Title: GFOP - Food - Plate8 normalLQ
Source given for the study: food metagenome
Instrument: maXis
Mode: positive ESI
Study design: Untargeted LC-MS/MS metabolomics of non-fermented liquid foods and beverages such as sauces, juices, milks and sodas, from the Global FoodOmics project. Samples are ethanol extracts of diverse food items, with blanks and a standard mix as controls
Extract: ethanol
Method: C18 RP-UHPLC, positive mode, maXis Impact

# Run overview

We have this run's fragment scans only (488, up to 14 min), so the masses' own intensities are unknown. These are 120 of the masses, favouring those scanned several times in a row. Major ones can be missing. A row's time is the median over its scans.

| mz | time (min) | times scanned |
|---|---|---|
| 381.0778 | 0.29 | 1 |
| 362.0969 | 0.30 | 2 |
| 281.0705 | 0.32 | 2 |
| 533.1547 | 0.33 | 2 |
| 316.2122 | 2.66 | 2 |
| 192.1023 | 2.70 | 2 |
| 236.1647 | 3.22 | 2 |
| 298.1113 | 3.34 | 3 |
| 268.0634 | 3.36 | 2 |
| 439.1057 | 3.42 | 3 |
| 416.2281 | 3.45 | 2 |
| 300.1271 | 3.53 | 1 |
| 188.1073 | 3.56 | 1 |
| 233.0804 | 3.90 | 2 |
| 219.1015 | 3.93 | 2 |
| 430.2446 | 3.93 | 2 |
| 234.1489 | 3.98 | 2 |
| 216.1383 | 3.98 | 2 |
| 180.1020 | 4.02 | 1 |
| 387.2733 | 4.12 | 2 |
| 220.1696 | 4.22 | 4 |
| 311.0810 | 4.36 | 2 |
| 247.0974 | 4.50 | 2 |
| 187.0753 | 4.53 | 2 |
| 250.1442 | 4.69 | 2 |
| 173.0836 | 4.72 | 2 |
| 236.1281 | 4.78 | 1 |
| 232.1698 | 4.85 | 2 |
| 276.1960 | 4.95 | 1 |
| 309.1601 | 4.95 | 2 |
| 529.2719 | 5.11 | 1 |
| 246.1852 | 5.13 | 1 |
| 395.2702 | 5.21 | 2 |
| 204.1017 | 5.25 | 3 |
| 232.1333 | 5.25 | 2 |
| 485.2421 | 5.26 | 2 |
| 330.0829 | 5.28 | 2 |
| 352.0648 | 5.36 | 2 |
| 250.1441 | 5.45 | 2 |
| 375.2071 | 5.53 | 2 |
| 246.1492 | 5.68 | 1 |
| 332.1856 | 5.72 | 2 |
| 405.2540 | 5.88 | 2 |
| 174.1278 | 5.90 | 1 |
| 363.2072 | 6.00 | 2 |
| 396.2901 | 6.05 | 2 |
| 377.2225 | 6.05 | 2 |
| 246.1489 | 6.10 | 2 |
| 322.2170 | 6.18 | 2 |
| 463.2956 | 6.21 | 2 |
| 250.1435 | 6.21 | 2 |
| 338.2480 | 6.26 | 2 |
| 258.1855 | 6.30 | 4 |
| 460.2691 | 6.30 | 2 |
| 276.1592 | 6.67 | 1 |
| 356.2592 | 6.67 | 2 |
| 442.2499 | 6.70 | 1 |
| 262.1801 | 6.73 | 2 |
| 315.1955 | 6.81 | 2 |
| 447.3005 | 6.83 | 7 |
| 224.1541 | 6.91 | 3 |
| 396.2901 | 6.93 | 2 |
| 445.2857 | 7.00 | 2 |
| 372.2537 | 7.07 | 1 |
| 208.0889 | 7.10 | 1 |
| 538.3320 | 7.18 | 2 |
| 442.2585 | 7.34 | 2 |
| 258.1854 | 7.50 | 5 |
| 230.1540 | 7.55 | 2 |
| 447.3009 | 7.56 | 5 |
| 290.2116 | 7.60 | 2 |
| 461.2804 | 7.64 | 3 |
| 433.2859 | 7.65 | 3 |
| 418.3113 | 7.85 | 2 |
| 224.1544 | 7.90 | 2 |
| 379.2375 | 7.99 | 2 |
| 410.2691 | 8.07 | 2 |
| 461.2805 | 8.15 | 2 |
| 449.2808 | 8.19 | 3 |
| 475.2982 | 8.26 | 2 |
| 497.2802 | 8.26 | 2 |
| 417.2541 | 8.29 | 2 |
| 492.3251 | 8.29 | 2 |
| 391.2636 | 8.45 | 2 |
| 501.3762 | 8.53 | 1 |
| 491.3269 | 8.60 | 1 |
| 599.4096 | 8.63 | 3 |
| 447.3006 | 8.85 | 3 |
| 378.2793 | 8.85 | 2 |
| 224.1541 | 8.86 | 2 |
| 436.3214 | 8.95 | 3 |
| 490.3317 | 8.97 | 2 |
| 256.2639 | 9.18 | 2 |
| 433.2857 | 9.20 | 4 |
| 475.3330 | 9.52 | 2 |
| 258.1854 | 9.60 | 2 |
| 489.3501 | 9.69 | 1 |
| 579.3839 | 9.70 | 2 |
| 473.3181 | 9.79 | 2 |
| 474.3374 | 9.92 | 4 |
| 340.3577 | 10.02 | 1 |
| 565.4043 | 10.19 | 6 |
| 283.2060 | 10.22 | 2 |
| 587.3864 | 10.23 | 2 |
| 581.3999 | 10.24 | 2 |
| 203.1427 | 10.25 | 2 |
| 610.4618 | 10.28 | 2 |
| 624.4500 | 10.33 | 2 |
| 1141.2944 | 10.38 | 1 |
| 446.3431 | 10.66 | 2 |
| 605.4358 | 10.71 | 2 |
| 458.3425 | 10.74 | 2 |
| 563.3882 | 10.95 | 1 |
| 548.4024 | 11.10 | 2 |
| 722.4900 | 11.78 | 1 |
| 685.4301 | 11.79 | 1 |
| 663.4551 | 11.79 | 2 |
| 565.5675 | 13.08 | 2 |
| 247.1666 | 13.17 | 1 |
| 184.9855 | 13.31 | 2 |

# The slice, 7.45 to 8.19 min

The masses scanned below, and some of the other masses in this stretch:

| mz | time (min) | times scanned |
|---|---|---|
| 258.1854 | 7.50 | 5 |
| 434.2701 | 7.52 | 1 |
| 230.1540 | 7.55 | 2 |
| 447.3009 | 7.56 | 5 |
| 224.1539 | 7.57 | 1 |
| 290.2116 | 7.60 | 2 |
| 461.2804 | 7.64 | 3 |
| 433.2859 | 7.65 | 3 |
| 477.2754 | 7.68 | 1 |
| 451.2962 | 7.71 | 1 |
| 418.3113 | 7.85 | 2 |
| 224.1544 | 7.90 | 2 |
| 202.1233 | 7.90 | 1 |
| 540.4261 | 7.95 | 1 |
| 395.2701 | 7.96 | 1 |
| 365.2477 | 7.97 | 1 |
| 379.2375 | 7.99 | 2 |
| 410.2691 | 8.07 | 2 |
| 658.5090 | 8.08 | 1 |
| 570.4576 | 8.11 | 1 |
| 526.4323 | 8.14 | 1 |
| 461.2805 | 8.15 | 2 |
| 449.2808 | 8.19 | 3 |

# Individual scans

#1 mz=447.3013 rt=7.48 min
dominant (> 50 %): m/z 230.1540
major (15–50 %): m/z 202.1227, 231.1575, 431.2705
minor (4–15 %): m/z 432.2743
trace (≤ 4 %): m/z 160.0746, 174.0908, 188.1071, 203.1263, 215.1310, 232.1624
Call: Likely formula C29H38N2O2 ([M+H]+, ion C29H39N2O2+).

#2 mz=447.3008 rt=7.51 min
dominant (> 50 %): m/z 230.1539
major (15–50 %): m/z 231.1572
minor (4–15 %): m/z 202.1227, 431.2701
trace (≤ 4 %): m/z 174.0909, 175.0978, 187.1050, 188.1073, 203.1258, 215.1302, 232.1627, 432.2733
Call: Fragment formulas: 230.1539 C15H20NO+, 202.1227 C13H16NO+. Likely formula C29H38N2O2 ([M+H]+, ion C29H39N2O2+).

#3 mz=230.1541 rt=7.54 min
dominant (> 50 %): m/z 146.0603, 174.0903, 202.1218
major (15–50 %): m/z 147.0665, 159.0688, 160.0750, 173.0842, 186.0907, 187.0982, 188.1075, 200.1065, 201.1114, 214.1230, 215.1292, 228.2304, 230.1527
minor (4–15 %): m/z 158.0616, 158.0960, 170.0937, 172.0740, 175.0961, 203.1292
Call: Likely formula C15H19NO ([M+H]+, ion C15H20NO+).

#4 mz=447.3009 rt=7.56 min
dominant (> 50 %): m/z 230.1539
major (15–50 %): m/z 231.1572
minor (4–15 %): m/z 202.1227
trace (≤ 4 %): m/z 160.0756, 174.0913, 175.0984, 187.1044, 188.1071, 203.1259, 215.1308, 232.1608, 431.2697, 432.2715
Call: Likely formula C29H38N2O2 ([M+H]+, ion C29H39N2O2+).

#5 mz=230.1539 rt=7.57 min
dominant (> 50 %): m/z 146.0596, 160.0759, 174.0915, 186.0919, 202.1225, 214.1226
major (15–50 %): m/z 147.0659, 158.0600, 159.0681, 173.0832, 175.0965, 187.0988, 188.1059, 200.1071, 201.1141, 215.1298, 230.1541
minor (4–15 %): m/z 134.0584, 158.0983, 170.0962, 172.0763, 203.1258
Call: Likely formula C15H19NO ([M+H]+, ion C15H20NO+).

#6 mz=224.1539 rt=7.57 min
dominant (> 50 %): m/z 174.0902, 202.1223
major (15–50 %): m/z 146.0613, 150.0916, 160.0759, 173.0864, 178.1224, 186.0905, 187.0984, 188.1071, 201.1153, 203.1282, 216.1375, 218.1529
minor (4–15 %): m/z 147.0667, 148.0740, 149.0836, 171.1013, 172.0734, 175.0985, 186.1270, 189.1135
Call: Small ions: 150.0916 C9H12NO+.

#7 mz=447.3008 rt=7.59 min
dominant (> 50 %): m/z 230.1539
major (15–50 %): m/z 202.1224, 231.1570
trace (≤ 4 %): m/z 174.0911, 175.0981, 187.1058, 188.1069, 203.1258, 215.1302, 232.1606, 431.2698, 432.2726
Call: Likely formula C29H38N2O2 ([M+H]+, ion C29H39N2O2+).

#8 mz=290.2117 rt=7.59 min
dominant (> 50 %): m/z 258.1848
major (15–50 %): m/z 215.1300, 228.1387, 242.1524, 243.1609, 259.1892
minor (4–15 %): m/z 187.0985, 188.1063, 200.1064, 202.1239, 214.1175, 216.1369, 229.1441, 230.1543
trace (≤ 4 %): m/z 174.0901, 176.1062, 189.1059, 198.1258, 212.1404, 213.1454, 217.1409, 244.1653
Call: Assigned ions: 258.1848 C17H24NO+, 228.1387 C15H18NO+. Likely formula C18H27NO2 ([M+H]+, ion C18H28NO2+).

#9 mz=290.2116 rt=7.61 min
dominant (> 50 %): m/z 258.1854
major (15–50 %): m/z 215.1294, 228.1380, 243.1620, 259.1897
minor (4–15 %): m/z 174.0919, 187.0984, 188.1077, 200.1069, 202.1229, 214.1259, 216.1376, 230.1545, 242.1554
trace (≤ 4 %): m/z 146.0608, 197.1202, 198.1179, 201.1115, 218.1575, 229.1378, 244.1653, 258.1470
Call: Likely formula C18H27NO2 ([M+H]+, ion C18H28NO2+).

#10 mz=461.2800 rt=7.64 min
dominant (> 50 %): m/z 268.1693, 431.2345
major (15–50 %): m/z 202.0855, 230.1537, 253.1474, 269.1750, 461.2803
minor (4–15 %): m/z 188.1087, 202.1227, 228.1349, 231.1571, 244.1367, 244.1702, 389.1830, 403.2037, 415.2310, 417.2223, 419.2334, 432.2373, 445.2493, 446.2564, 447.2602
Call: Assigned product ions: 431.2345 C27H31N2O3+, 268.1693 C18H22NO+, 244.1702 C16H22NO+, 230.1537 C15H20NO+, 202.1227 C13H16NO+, 202.0855 C12H12NO2+. Best ion formula, uncertain: C29H37N2O3+.

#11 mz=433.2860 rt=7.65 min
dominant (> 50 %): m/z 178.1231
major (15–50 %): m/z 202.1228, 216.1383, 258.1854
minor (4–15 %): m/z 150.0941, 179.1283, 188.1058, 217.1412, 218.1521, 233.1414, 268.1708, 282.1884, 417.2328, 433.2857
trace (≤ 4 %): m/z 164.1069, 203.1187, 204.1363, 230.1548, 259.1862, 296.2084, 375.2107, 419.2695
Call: Best ion formula, uncertain: C28H37N2O2+.

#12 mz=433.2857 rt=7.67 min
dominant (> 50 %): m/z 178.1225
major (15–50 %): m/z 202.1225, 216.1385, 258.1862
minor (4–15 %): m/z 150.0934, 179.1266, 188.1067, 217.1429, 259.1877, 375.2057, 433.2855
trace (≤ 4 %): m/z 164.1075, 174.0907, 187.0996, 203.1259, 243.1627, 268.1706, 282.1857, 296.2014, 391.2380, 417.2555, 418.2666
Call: Fragments: 258.1862 C17H24NO+, 216.1385 C14H18NO+, 202.1225 C13H16NO+, 178.1225 C11H16NO+. Best ion formula, uncertain: C28H37N2O2+.

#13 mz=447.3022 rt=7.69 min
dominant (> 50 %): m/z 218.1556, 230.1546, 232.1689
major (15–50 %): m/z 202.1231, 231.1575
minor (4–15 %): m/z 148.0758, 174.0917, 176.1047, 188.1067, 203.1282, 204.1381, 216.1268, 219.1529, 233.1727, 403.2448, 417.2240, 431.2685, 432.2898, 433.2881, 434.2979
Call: Best ion formula, uncertain: C29H39N2O2+. A better scan would help confirm this.

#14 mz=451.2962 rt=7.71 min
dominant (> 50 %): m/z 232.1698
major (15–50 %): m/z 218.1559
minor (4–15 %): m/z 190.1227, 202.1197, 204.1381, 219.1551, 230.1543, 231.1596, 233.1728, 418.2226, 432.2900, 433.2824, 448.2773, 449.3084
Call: Fragments: 232.1698 C15H22NO+, 230.1543 C15H20NO+, 204.1381 C13H18NO+, 190.1227 C12H16NO+. Best ion formula, uncertain: C28H39N2O3+.

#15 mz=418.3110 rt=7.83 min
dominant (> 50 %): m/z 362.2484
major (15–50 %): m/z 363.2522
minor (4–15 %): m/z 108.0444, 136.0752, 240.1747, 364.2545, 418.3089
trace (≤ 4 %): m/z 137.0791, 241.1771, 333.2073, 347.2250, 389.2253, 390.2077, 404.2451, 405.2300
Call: Assigned ions: 362.2484 C25H32NO+, 240.1747 C17H22N+, 136.0752 C8H10NO+, 108.0444 C6H6NO+. Best ion formula, uncertain: C29H40NO+.

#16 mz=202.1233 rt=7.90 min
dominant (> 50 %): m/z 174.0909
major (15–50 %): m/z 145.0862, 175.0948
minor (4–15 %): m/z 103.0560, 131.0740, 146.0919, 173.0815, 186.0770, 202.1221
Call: Tentative formulas, best first: C13H16NO+ 0.65. If right, neutral C13H15NO, [M+H]+. Neutral losses: C2H4 to 174.0909.

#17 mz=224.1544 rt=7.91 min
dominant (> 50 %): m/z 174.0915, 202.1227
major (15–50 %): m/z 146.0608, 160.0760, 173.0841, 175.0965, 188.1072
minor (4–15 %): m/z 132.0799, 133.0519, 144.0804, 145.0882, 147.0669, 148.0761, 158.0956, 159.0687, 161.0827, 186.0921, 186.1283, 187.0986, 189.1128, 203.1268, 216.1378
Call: No annotation.

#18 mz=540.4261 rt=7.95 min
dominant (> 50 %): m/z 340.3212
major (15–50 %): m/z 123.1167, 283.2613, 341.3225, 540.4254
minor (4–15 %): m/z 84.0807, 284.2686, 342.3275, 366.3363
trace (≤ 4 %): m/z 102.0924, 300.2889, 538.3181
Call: Likely formula C31H57NO6 ([M+H]+, ion C31H58NO6+). Class: Fatty Acyls.
Candidates for C31H57NO6 [M+H]+, with the chance of each:
CCCCCCCCCCCCCCCC(=O)OCCN1C(C)(C)CC(OC(=O)CCC(=O)O)CC1(C)C (in silico) (23%)
other (77%)

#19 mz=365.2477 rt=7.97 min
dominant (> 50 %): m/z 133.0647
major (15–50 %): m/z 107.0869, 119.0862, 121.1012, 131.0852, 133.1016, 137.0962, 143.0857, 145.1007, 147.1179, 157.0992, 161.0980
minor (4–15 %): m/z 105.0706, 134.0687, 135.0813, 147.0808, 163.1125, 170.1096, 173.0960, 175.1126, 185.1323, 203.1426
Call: Likely formula C25H32O2 ([M+H]+, ion C25H33O2+). Class: Prenol lipids.
Candidates for C25H32O2 [M+H]+, with the chance of each:
CC(C=O)=CC=CC=C(C)C=CC=C(C)C=CC1=C(C)C(=O)CCC1(C)C (in silico) (9%)
CC(C=CC1=C(O)CCCC1(C)C)=CC=CC(C)=Cc1ccc(O)c(C)c1 (4%)
other (87%)

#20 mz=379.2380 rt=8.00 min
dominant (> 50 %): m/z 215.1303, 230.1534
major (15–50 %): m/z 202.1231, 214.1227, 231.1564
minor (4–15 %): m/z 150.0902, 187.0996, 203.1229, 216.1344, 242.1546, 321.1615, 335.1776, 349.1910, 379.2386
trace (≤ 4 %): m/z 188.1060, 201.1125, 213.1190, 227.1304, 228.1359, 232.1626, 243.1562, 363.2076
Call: Tentative formulas, best first: C24H31N2O2+ 0.85. Assuming C24H31N2O2+: fragment formulas: 230.1534 C15H20NO+, 214.1227 C14H16NO+, 202.1231 C13H16NO+.

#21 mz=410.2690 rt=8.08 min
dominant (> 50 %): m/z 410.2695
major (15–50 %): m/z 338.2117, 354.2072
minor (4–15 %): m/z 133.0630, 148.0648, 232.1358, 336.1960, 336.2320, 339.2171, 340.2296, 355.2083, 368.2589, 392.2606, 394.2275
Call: Best ion formula, uncertain: C26H36NO3+.

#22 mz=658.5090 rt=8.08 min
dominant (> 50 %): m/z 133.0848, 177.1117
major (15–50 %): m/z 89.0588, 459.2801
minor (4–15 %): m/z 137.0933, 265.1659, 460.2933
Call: Likely formula C33H68O11 ([M+NH4]+, ion C33H72NO11+). A better scan would help confirm this.
Candidates for C33H68O11 [M+NH4]+, with the chance of each:
CCCCCCCCCCCC(C)OCCOCCOCCOCCOCCOCCOCCOCCOCCOCCO (11%)
C13-Alcohol-10-ethoxylate, CCCCCCCCCCCCCOCCOCCOCCOCCOCCOCCOCCOCCOCCOCCO (9%)
other (80%)

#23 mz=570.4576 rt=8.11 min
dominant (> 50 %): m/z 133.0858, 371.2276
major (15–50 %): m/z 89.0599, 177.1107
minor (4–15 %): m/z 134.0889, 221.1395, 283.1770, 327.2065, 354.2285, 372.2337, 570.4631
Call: Fragment formulas: 371.2276 C16H35O9+, 133.0858 C6H13O3+, 89.0599 C4H9O2+. Likely formula C29H60O9 ([M+NH4]+, ion C29H64NO9+). Class: Organooxygen compounds.
Candidates for C29H60O9 [M+NH4]+, with the chance of each:
CCCCCCCCCCCC(C)OCCOCCOCCOCCOCCOCCOCCOCCO (26%)
CCCCCCCCCCCCCOCCOCCOCCOCCOCCOCCOCCOCCO (14%)
CCCCCCCCCCC(CC)OCCOCCOCCOCCOCCOCCOCCOCCO (in silico) (4%)
CCCCCCC(CCCCCC)OCCOCCOCCOCCOCCOCCOCCOCCO (in silico) (3%)
other (53%)

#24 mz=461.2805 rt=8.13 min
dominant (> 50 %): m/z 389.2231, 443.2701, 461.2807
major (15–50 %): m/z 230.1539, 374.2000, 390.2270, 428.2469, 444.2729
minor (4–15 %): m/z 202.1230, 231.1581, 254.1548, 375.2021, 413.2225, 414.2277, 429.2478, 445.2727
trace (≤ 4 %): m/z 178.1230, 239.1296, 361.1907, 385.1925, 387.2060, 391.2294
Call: Likely formula C29H36N2O3 ([M+H]+, ion C29H37N2O3+).

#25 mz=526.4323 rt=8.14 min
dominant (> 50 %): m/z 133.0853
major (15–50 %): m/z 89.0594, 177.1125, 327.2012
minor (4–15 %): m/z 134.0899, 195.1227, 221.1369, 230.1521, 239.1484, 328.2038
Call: Likely formula C27H56O8 ([M+NH4]+, ion C27H60NO8+).
Candidates for C27H56O8 [M+NH4]+, with the chance of each:
CCCCCCCCCCCCCOCCOCCOCCOCCOCCOCCOCCO (19%)
CCCCCCCCCCCC(C)OCCOCCOCCOCCOCCOCCOCCO (in silico) (10%)
other (71%)

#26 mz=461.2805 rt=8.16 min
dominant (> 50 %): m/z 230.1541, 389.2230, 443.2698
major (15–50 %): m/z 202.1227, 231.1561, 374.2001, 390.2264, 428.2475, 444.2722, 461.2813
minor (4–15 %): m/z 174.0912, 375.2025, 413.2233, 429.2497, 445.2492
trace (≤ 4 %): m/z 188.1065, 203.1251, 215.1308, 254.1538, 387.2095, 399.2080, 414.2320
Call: Fragment formulas: 445.2492 C28H33N2O3+, 443.2698 C29H35N2O2+, 389.2230 C25H29N2O2+, 230.1541 C15H20NO+, 202.1227 C13H16NO+, 174.0912 C11H12NO+. Likely formula C29H36N2O3 ([M+H]+, ion C29H37N2O3+).

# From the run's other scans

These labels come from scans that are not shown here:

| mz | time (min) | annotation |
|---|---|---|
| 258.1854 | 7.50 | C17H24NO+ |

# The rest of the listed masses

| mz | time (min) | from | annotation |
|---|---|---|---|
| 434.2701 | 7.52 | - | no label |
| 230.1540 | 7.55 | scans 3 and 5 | probably C15H19NO [M+H]+ |
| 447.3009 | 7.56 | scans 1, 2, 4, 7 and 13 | probably C29H38N2O2 [M+H]+ |
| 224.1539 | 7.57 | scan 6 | no label |
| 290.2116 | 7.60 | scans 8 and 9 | probably C18H27NO2 [M+H]+ |
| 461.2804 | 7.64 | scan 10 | tentatively C29H37N2O3+ |
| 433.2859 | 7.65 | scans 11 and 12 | tentatively C28H37N2O2+ |
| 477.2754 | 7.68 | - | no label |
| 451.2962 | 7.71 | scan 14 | tentatively C28H39N2O3+ |
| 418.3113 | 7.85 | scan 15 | tentatively C29H40NO+ |
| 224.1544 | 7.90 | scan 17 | no label |
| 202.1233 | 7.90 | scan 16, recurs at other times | no label (perhaps background, or a peak's tail) |
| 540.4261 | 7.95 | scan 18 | probably C31H57NO6 [M+H]+ |
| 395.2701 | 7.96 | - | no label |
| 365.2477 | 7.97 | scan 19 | probably C25H32O2 [M+H]+ |
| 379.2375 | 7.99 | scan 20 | no label |
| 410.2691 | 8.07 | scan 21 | tentatively C26H36NO3+ |
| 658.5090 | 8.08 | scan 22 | probably C33H68O11 [M+NH4]+ |
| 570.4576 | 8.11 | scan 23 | probably C29H60O9 [M+NH4]+ |
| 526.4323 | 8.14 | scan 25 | probably C27H56O8 [M+NH4]+ |
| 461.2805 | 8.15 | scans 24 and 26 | probably C29H36N2O3 [M+H]+ |
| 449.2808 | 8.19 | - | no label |